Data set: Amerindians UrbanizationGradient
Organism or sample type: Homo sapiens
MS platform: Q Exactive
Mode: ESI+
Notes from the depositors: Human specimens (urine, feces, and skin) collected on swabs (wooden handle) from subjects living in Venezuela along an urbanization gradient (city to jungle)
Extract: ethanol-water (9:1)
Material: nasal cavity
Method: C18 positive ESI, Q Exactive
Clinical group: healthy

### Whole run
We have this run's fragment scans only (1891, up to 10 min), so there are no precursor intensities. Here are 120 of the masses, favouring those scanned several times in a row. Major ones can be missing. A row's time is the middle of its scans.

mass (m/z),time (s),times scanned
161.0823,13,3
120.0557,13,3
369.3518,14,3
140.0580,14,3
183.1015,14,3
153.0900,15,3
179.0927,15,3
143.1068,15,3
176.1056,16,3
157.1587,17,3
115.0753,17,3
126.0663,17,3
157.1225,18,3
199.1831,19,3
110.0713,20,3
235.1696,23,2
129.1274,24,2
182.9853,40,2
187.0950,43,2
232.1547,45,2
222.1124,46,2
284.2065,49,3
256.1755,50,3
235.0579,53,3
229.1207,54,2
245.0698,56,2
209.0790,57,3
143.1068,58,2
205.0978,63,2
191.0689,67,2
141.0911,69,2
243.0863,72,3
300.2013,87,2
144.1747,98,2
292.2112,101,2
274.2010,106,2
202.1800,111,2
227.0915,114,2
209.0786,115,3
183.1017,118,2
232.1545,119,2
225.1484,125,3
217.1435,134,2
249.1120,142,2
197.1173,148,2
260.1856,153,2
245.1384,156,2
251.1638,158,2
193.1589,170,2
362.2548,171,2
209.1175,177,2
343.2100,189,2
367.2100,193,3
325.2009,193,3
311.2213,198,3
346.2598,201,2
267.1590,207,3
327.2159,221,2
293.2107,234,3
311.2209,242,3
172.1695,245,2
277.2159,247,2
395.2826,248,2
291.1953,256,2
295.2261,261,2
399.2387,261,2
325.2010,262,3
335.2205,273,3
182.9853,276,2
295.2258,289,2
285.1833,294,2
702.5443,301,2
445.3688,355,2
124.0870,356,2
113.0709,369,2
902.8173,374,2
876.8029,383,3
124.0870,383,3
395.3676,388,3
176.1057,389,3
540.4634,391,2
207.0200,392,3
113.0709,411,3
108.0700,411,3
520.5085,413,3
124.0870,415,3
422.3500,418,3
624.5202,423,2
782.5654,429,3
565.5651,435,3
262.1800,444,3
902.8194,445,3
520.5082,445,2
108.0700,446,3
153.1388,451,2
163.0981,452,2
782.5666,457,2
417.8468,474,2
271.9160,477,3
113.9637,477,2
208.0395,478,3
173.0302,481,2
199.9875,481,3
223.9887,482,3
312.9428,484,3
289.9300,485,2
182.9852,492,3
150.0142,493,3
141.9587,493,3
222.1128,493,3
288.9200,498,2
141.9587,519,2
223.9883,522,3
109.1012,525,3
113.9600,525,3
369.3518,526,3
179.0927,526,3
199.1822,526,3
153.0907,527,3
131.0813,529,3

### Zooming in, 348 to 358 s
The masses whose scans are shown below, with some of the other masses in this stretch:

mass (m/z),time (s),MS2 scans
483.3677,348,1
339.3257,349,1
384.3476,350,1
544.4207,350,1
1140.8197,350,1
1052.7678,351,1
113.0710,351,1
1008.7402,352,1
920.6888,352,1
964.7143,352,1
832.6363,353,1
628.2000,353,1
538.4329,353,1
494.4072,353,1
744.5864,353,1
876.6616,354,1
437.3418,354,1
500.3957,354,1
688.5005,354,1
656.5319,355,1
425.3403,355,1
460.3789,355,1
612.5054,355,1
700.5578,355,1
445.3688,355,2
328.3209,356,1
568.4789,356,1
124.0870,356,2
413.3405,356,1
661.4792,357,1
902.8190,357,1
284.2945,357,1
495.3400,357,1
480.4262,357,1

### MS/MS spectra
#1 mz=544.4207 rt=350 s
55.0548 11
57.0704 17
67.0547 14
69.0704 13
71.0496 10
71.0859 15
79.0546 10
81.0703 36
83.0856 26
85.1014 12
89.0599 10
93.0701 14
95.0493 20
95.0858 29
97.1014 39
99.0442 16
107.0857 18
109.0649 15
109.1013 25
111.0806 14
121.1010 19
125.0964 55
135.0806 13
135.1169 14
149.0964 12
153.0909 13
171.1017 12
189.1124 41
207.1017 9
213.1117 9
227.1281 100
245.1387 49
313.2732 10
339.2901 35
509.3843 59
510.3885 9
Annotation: Best ion formula, uncertain: C30H58NO7+.
Peak assignments:
509.3843 = C30H53O6+ (loss of H2O + NH3)
339.2901 = C21H39O3+
313.2732 = C19H37O3+
245.1387 = C12H21O5+
227.1281 = C12H19O4+
213.1117 = C11H17O4+
207.1017 = C12H15O3+
189.1124 = C9H17O4+
171.1017 = C9H15O3+
153.0909 = C9H13O2+
149.0964 = C10H13O+
135.1169 = C10H15+
135.0806 = C9H11O+
125.0964 = C8H13O+
111.0806 = C7H11O+
109.1013 = C8H13+
109.0649 = C7H9O+
107.0857 = C8H11+
99.0442 = C5H7O2+
97.1014 = C7H13+
95.0858 = C7H11+
95.0493 = C6H7O+
93.0701 = C7H9+
85.1014 = C6H13+
83.0856 = C6H11+
81.0703 = C6H9+
79.0546 = C6H7+
71.0859 = C5H11+
71.0496 = C4H7O+
69.0704 = C5H9+
67.0547 = C5H7+
57.0704 = C4H9+
55.0548 = C4H7+

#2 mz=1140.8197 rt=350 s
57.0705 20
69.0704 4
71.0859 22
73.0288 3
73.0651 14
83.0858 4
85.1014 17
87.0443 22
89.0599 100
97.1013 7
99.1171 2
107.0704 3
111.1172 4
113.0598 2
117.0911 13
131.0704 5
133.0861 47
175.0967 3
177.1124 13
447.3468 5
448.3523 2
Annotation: Tentatively Polyethylene glycol cetyl ether, CCCCCCCCCCCCCCCCOCCOCCOCCOCCOCCOCCOCCOCCOCCOCCOCCOCCOCCOCCOCCOCCOCCOCCOCCOCCO or a related isomer (C56H114O21, [M+NH4]+). Confidence 0.50.
Peak assignments:
447.3468 = C28H47O4+
177.1124 = C8H17O4+
133.0861 = C6H13O3+
131.0704 = C6H11O3+
117.0911 = C6H13O2+
97.1013 = C7H13+
89.0599 = C4H9O2+
87.0443 = C4H7O2+
85.1014 = C6H13+
83.0858 = C6H11+
73.0651 = C4H9O+
71.0859 = C5H11+
57.0705 = C4H9+
Chance of each structure for C56H114O21 [M+NH4]+:
Polyethylene glycol cetyl ether, CCCCCCCCCCCCCCCCOCCOCCOCCOCCOCCOCCOCCOCCOCCOCCOCCOCCOCCOCCOCCOCCOCCOCCOCCOCCO: 37%
something else: 63%

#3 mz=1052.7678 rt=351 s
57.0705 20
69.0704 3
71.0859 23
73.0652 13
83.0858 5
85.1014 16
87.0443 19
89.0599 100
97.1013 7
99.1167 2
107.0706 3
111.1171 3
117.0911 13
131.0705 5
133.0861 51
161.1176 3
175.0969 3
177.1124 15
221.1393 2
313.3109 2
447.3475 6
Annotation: Tentatively CCCCCCCCCCCCCCCCOCCOCCOCCOCCOCCOCCOCCOCCOCCOCCOCCOCCOCCOCCOCCOCCOCCOCCO or a related isomer (C52H106O19, [M+NH4]+). Confidence 0.66.
Peak assignments:
447.3475 = C28H47O4+
177.1124 = C8H17O4+
133.0861 = C6H13O3+
131.0705 = C6H11O3+
117.0911 = C6H13O2+
97.1013 = C7H13+
89.0599 = C4H9O2+
87.0443 = C4H7O2+
85.1014 = C6H13+
83.0858 = C6H11+
73.0652 = C4H9O+
71.0859 = C5H11+
57.0705 = C4H9+

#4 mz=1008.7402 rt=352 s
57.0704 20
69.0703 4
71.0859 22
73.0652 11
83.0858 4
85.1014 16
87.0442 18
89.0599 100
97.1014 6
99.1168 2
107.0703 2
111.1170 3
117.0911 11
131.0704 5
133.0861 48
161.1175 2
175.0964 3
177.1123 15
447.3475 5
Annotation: Tentatively CCCCCCCCCCCCCCCCOCCOCCOCCOCCOCCOCCOCCOCCOCCOCCOCCOCCOCCOCCOCCOCCOCCO or a related isomer (C50H102O18, [M+NH4]+). Confidence 0.55.
Peak assignments:
447.3475 = C28H47O4+
177.1123 = C8H17O4+
133.0861 = C6H13O3+
131.0704 = C6H11O3+
117.0911 = C6H13O2+
97.1014 = C7H13+
89.0599 = C4H9O2+
87.0442 = C4H7O2+
85.1014 = C6H13+
83.0858 = C6H11+
73.0652 = C4H9O+
71.0859 = C5H11+
69.0703 = C5H9+
57.0704 = C4H9+

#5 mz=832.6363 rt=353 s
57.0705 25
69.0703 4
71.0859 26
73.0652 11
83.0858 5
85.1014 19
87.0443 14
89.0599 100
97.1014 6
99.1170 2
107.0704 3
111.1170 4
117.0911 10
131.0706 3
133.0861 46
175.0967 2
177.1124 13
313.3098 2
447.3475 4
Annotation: Tentatively CCCCCCCCCCCCCCCCOCCOCCOCCOCCOCCOCCOCCOCCOCCOCCOCCOCCOCCO or a related isomer (C42H86O14, [M+NH4]+). Confidence 0.56. Likely class: Organooxygen compounds.
Peak assignments:
177.1124 = C8H17O4+
133.0861 = C6H13O3+
117.0911 = C6H13O2+
97.1014 = C7H13+
89.0599 = C4H9O2+
87.0443 = C4H7O2+
85.1014 = C6H13+
83.0858 = C6H11+
73.0652 = C4H9O+
71.0859 = C5H11+
69.0703 = C5H9+
57.0705 = C4H9+

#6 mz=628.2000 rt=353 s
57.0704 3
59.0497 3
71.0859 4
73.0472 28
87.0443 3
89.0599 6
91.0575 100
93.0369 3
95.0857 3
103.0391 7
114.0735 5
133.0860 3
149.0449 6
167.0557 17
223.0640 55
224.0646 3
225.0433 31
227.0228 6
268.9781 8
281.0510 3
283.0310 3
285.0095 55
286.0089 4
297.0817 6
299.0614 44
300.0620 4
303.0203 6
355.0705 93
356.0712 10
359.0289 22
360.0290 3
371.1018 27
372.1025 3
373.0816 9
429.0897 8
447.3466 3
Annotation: Reads as siloxane background ion. Confidence 0.95.

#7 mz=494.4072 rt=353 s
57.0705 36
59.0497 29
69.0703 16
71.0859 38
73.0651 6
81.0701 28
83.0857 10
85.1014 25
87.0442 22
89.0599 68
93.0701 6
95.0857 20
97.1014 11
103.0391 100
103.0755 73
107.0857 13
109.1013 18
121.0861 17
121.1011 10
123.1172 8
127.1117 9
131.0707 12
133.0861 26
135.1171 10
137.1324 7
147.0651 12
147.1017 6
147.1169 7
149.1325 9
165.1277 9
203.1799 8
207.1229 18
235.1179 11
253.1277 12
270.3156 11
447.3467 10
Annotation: Likely formula C26H52O7 ([M+NH4]+, ion C26H56NO7+). This scan alone may not settle the call. Confidence 0.73.
Peak assignments:
270.3156 = C18H40N+
253.1277 = C10H21O7+
235.1179 = C10H19O6+
207.1229 = C9H19O5+
203.1799 = C15H23+
165.1277 = C11H17O+
149.1325 = C11H17+
147.1169 = C11H15+
147.1017 = C7H15O3+
147.0651 = C6H11O4+
137.1324 = C10H17+
135.1171 = C10H15+
131.0707 = C6H11O3+
127.1117 = C8H15O+
123.1172 = C9H15+
109.1013 = C8H13+
107.0857 = C8H11+
103.0755 = C5H11O2+
103.0391 = C4H7O3+
97.1014 = C7H13+
95.0857 = C7H11+
93.0701 = C7H9+
87.0442 = C4H7O2+
85.1014 = C6H13+
83.0857 = C6H11+
81.0701 = C6H9+
73.0651 = C4H9O+
71.0859 = C5H11+
69.0703 = C5H9+
59.0497 = C3H7O+
57.0705 = C4H9+
Chance of each structure for C26H52O7 [M+NH4]+:
CCCCCCCCCCCCCCCC(=O)OCCOCCOCCOCCOCCO: 38%
something else: 62%

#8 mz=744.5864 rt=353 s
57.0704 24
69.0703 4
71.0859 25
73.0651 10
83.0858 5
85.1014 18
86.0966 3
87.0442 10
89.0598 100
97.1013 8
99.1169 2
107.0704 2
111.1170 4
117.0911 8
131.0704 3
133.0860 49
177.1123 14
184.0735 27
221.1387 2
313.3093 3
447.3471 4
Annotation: Likely formula C38H78O12 ([M+NH4]+, ion C38H82NO12+). Confidence 0.92. Likely class: Organooxygen compounds.
Peak assignments:
177.1123 = C8H17O4+
133.0860 = C6H13O3+
117.0911 = C6H13O2+
97.1013 = C7H13+
89.0598 = C4H9O2+
87.0442 = C4H7O2+
85.1014 = C6H13+
83.0858 = C6H11+
73.0651 = C4H9O+
71.0859 = C5H11+
69.0703 = C5H9+
57.0704 = C4H9+
Chance of each structure for C38H78O12 [M+NH4]+:
CCCCCCCCCCCCCCCCOCCOCCOCCOCCOCCOCCOCCOCCOCCOCCOCCO: 50%
something else: 50%

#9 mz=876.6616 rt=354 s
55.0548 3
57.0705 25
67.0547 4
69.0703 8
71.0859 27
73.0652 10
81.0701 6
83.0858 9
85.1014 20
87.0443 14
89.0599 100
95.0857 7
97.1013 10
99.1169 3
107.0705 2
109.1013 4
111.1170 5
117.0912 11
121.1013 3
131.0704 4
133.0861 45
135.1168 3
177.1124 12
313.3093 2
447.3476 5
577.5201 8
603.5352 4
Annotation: Tentatively CCCCCCCCCCCCCCCCOCCOCCOCCOCCOCCOCCOCCOCCOCCOCCOCCOCCOCCOCCO or a related isomer (C44H90O15, [M+NH4]+). Confidence 0.59.
Peak assignments:
447.3476 = C28H47O4+
177.1124 = C8H17O4+
133.0861 = C6H13O3+
117.0912 = C6H13O2+
111.1170 = C8H15+
109.1013 = C8H13+
97.1013 = C7H13+
95.0857 = C7H11+
89.0599 = C4H9O2+
87.0443 = C4H7O2+
85.1014 = C6H13+
83.0858 = C6H11+
81.0701 = C6H9+
73.0652 = C4H9O+
71.0859 = C5H11+
69.0703 = C5H9+
57.0705 = C4H9+

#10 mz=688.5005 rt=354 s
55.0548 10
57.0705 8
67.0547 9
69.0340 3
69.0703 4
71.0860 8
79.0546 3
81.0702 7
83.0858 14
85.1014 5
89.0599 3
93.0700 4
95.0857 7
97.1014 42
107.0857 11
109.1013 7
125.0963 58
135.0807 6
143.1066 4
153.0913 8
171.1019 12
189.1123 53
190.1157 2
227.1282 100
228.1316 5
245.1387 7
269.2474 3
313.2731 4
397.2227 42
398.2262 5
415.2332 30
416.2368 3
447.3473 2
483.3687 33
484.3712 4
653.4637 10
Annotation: Best ion formula, uncertain: C37H70NO10+.
Peak assignments:
653.4637 = C37H65O9+ (loss of H2O + NH3)
483.3687 = C28H51O6+
415.2332 = C21H35O8+
245.1387 = C12H21O5+
227.1282 = C12H19O4+
189.1123 = C9H17O4+
171.1019 = C9H15O3+
153.0913 = C9H13O2+
135.0807 = C9H11O+
125.0963 = C8H13O+
109.1013 = C8H13+
107.0857 = C8H11+
97.1014 = C7H13+
95.0857 = C7H11+
85.1014 = C6H13+
83.0858 = C6H11+
81.0702 = C6H9+
71.0860 = C5H11+
69.0703 = C5H9+
67.0547 = C5H7+
57.0705 = C4H9+
55.0548 = C4H7+

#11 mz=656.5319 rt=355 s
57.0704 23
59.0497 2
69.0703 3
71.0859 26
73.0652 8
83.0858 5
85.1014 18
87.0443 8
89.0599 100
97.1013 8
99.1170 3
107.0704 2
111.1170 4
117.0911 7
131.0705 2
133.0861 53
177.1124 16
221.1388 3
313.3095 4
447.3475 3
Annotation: Likely CCCCCCCCCCCCCCCCOCCOCCOCCOCCOCCOCCOCCOCCOCCO or a close isomer (C34H70O10, [M+NH4]+). Confidence 0.71. Likely class: Organooxygen compounds.
Peak assignments:
117.0911 = C6H13O2+
97.1013 = C7H13+
87.0443 = C4H7O2+
85.1014 = C6H13+
83.0858 = C6H11+
73.0652 = C4H9O+
71.0859 = C5H11+
57.0704 = C4H9+

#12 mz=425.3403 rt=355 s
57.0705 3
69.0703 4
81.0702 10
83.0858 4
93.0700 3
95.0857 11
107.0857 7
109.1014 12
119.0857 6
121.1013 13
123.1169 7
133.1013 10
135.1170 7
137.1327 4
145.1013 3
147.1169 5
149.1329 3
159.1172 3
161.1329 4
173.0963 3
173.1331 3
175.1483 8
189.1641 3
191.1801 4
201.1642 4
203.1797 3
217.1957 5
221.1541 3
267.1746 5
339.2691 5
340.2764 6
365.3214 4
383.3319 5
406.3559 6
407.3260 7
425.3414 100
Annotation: The ion is C29H45O2+. Confidence 0.99.
Peak assignments:
425.3414 = C29H45O2+ precursor
383.3319 = C27H43O+ (loss of C2H2O)
365.3214 = C27H41+ (loss of C2H4O2)
340.2764 = C24H36O+•
339.2691 = C24H35O+ (loss of C5H10O)
267.1746 = C19H23O+
221.1541 = C14H21O2+
217.1957 = C16H25+
203.1797 = C15H23+
201.1642 = C15H21+
191.1801 = C14H23+
189.1641 = C14H21+
175.1483 = C13H19+
173.1331 = C13H17+
173.0963 = C12H13O+
161.1329 = C12H17+
159.1172 = C12H15+
149.1329 = C11H17+
147.1169 = C11H15+
145.1013 = C11H13+
137.1327 = C10H17+
135.1170 = C10H15+
133.1013 = C10H13+
123.1169 = C9H15+
119.0857 = C9H11+
109.1014 = C8H13+
107.0857 = C8H11+
95.0857 = C7H11+
93.0700 = C7H9+
83.0858 = C6H11+
81.0702 = C6H9+
69.0703 = C5H9+
57.0705 = C4H9+

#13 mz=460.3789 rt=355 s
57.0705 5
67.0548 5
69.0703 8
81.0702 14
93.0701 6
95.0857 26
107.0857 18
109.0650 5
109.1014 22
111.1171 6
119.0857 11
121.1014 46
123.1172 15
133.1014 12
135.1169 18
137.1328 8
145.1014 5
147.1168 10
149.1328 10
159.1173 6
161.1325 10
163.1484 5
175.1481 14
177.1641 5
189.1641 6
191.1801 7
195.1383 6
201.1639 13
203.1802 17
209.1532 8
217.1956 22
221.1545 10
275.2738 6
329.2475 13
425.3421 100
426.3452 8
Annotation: Best ion formula, uncertain: C29H50NO3+. Confidence 0.77.
Peak assignments:
425.3421 = C29H45O2+ (loss of H2O + NH3)
329.2475 = C22H33O2+
275.2738 = C20H35+
221.1545 = C14H21O2+
217.1956 = C16H25+
209.1532 = C13H21O2+
203.1802 = C15H23+
201.1639 = C15H21+
195.1383 = C12H19O2+
191.1801 = C14H23+
189.1641 = C14H21+
177.1641 = C13H21+
175.1481 = C13H19+
163.1484 = C12H19+
161.1325 = C12H17+
159.1173 = C12H15+
149.1328 = C11H17+
147.1168 = C11H15+
145.1014 = C11H13+
137.1328 = C10H17+
135.1169 = C10H15+
133.1014 = C10H13+
123.1172 = C9H15+
119.0857 = C9H11+
111.1171 = C8H15+
109.1014 = C8H13+
109.0650 = C7H9O+
107.0857 = C8H11+
95.0857 = C7H11+
93.0701 = C7H9+
81.0702 = C6H9+
69.0703 = C5H9+
67.0548 = C5H7+
57.0705 = C4H9+

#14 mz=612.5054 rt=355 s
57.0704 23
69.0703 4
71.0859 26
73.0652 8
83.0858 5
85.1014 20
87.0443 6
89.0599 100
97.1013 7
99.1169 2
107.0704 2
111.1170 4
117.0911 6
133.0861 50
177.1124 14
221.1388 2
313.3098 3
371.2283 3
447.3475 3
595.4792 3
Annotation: Likely formula C32H66O9 ([M+NH4]+, ion C32H70NO9+). Confidence 0.96. Likely class: Organooxygen compounds.
Peak assignments:
117.0911 = C6H13O2+
97.1013 = C7H13+
87.0443 = C4H7O2+
85.1014 = C6H13+
83.0858 = C6H11+
73.0652 = C4H9O+
71.0859 = C5H11+
57.0704 = C4H9+
Chance of each structure for C32H66O9 [M+NH4]+:
CCCCCCCCCCCCOCCOCCOCCOCCOCCOCCOCCOCCOCCCC: 60%
CCCCCCCCCCCCCCCCOCCOCCOCCOCCOCCOCCOCCOCCO: 4%
something else: 36%

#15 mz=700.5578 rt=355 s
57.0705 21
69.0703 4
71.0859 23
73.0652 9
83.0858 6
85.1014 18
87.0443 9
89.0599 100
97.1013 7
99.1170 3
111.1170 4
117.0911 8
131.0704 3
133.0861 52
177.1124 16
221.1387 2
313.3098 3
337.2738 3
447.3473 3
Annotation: Tentatively CCCCCCCCCCCCCCCCOCCOCCOCCOCCOCCOCCOCCOCCOCCOCCO or a related isomer (C36H74O11, [M+NH4]+). Confidence 0.51. Likely class: Organooxygen compounds.
Peak assignments:
177.1124 = C8H17O4+
133.0861 = C6H13O3+
117.0911 = C6H13O2+
97.1013 = C7H13+
89.0599 = C4H9O2+
87.0443 = C4H7O2+
85.1014 = C6H13+
83.0858 = C6H11+
73.0652 = C4H9O+
71.0859 = C5H11+
57.0705 = C4H9+

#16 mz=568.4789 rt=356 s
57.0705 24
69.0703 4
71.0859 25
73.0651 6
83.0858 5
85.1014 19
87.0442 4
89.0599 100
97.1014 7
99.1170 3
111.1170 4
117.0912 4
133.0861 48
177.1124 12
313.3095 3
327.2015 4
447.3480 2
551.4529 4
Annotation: Tentatively CCCCCCCCCCCCCCCCOCCOCCOCCOCCOCCOCCOCCO or a related isomer (C30H62O8, [M+NH4]+). Confidence 0.66. Likely class: Organooxygen compounds.
Peak assignments:
551.4529 = C30H63O8+ (loss of NH3)
327.2015 = C14H31O8+
117.0912 = C6H13O2+
97.1014 = C7H13+
85.1014 = C6H13+
83.0858 = C6H11+
73.0651 = C4H9O+
71.0859 = C5H11+
57.0705 = C4H9+

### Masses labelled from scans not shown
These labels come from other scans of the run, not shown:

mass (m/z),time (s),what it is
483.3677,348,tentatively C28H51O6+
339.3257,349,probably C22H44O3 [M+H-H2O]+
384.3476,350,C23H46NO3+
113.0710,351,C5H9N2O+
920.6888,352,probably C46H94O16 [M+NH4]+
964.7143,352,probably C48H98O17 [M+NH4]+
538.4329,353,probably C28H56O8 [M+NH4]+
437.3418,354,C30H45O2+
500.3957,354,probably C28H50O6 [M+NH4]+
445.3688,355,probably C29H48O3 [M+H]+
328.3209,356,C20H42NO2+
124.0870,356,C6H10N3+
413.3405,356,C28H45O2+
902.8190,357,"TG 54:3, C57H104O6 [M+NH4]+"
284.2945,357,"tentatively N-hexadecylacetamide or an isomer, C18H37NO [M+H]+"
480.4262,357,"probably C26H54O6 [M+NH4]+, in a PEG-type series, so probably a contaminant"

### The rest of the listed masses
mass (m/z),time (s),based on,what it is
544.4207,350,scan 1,tentatively C30H58NO7+
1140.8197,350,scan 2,"tentatively Polyethylene glycol cetyl ether or an isomer, C56H114O21 [M+NH4]+, usually a lab contaminant"
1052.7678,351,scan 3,"tentatively CCCCCCCCCCCCCCCCOCCOCCOCCOCCOCCOCCOCCOCCOCCOCCOCCOCCOCCOCCOCCOCCOCCOCCO or an isomer, C52H106O19 [M+NH4]+, usually a lab contaminant"
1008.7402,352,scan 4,"tentatively CCCCCCCCCCCCCCCCOCCOCCOCCOCCOCCOCCOCCOCCOCCOCCOCCOCCOCCOCCOCCOCCOCCO or an isomer, C50H102O18 [M+NH4]+, usually a lab contaminant"
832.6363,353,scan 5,"tentatively CCCCCCCCCCCCCCCCOCCOCCOCCOCCOCCOCCOCCOCCOCCOCCOCCOCCOCCO or an isomer, C42H86O14 [M+NH4]+, usually a lab contaminant"
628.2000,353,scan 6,probably a siloxane background ion
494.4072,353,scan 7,probably C26H52O7 [M+NH4]+
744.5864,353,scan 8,"probably C38H78O12 [M+NH4]+, in a PEG-type series, so probably a contaminant"
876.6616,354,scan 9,"tentatively CCCCCCCCCCCCCCCCOCCOCCOCCOCCOCCOCCOCCOCCOCCOCCOCCOCCOCCOCCO or an isomer, C44H90O15 [M+NH4]+, usually a lab contaminant"
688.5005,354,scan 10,tentatively C37H70NO10+
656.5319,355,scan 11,"likely CCCCCCCCCCCCCCCCOCCOCCOCCOCCOCCOCCOCCOCCOCCO or an isomer, C34H70O10 [M+NH4]+, usually a lab contaminant"
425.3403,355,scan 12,C29H45O2+
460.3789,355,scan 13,tentatively C29H50NO3+
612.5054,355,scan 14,"probably C32H66O9 [M+NH4]+, in a PEG-type series, so probably a contaminant"
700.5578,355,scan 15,"tentatively CCCCCCCCCCCCCCCCOCCOCCOCCOCCOCCOCCOCCOCCOCCOCCO or an isomer, C36H74O11 [M+NH4]+, usually a lab contaminant"
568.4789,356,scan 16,"tentatively CCCCCCCCCCCCCCCCOCCOCCOCCOCCOCCOCCOCCO or an isomer, C30H62O8 [M+NH4]+, usually a lab contaminant"
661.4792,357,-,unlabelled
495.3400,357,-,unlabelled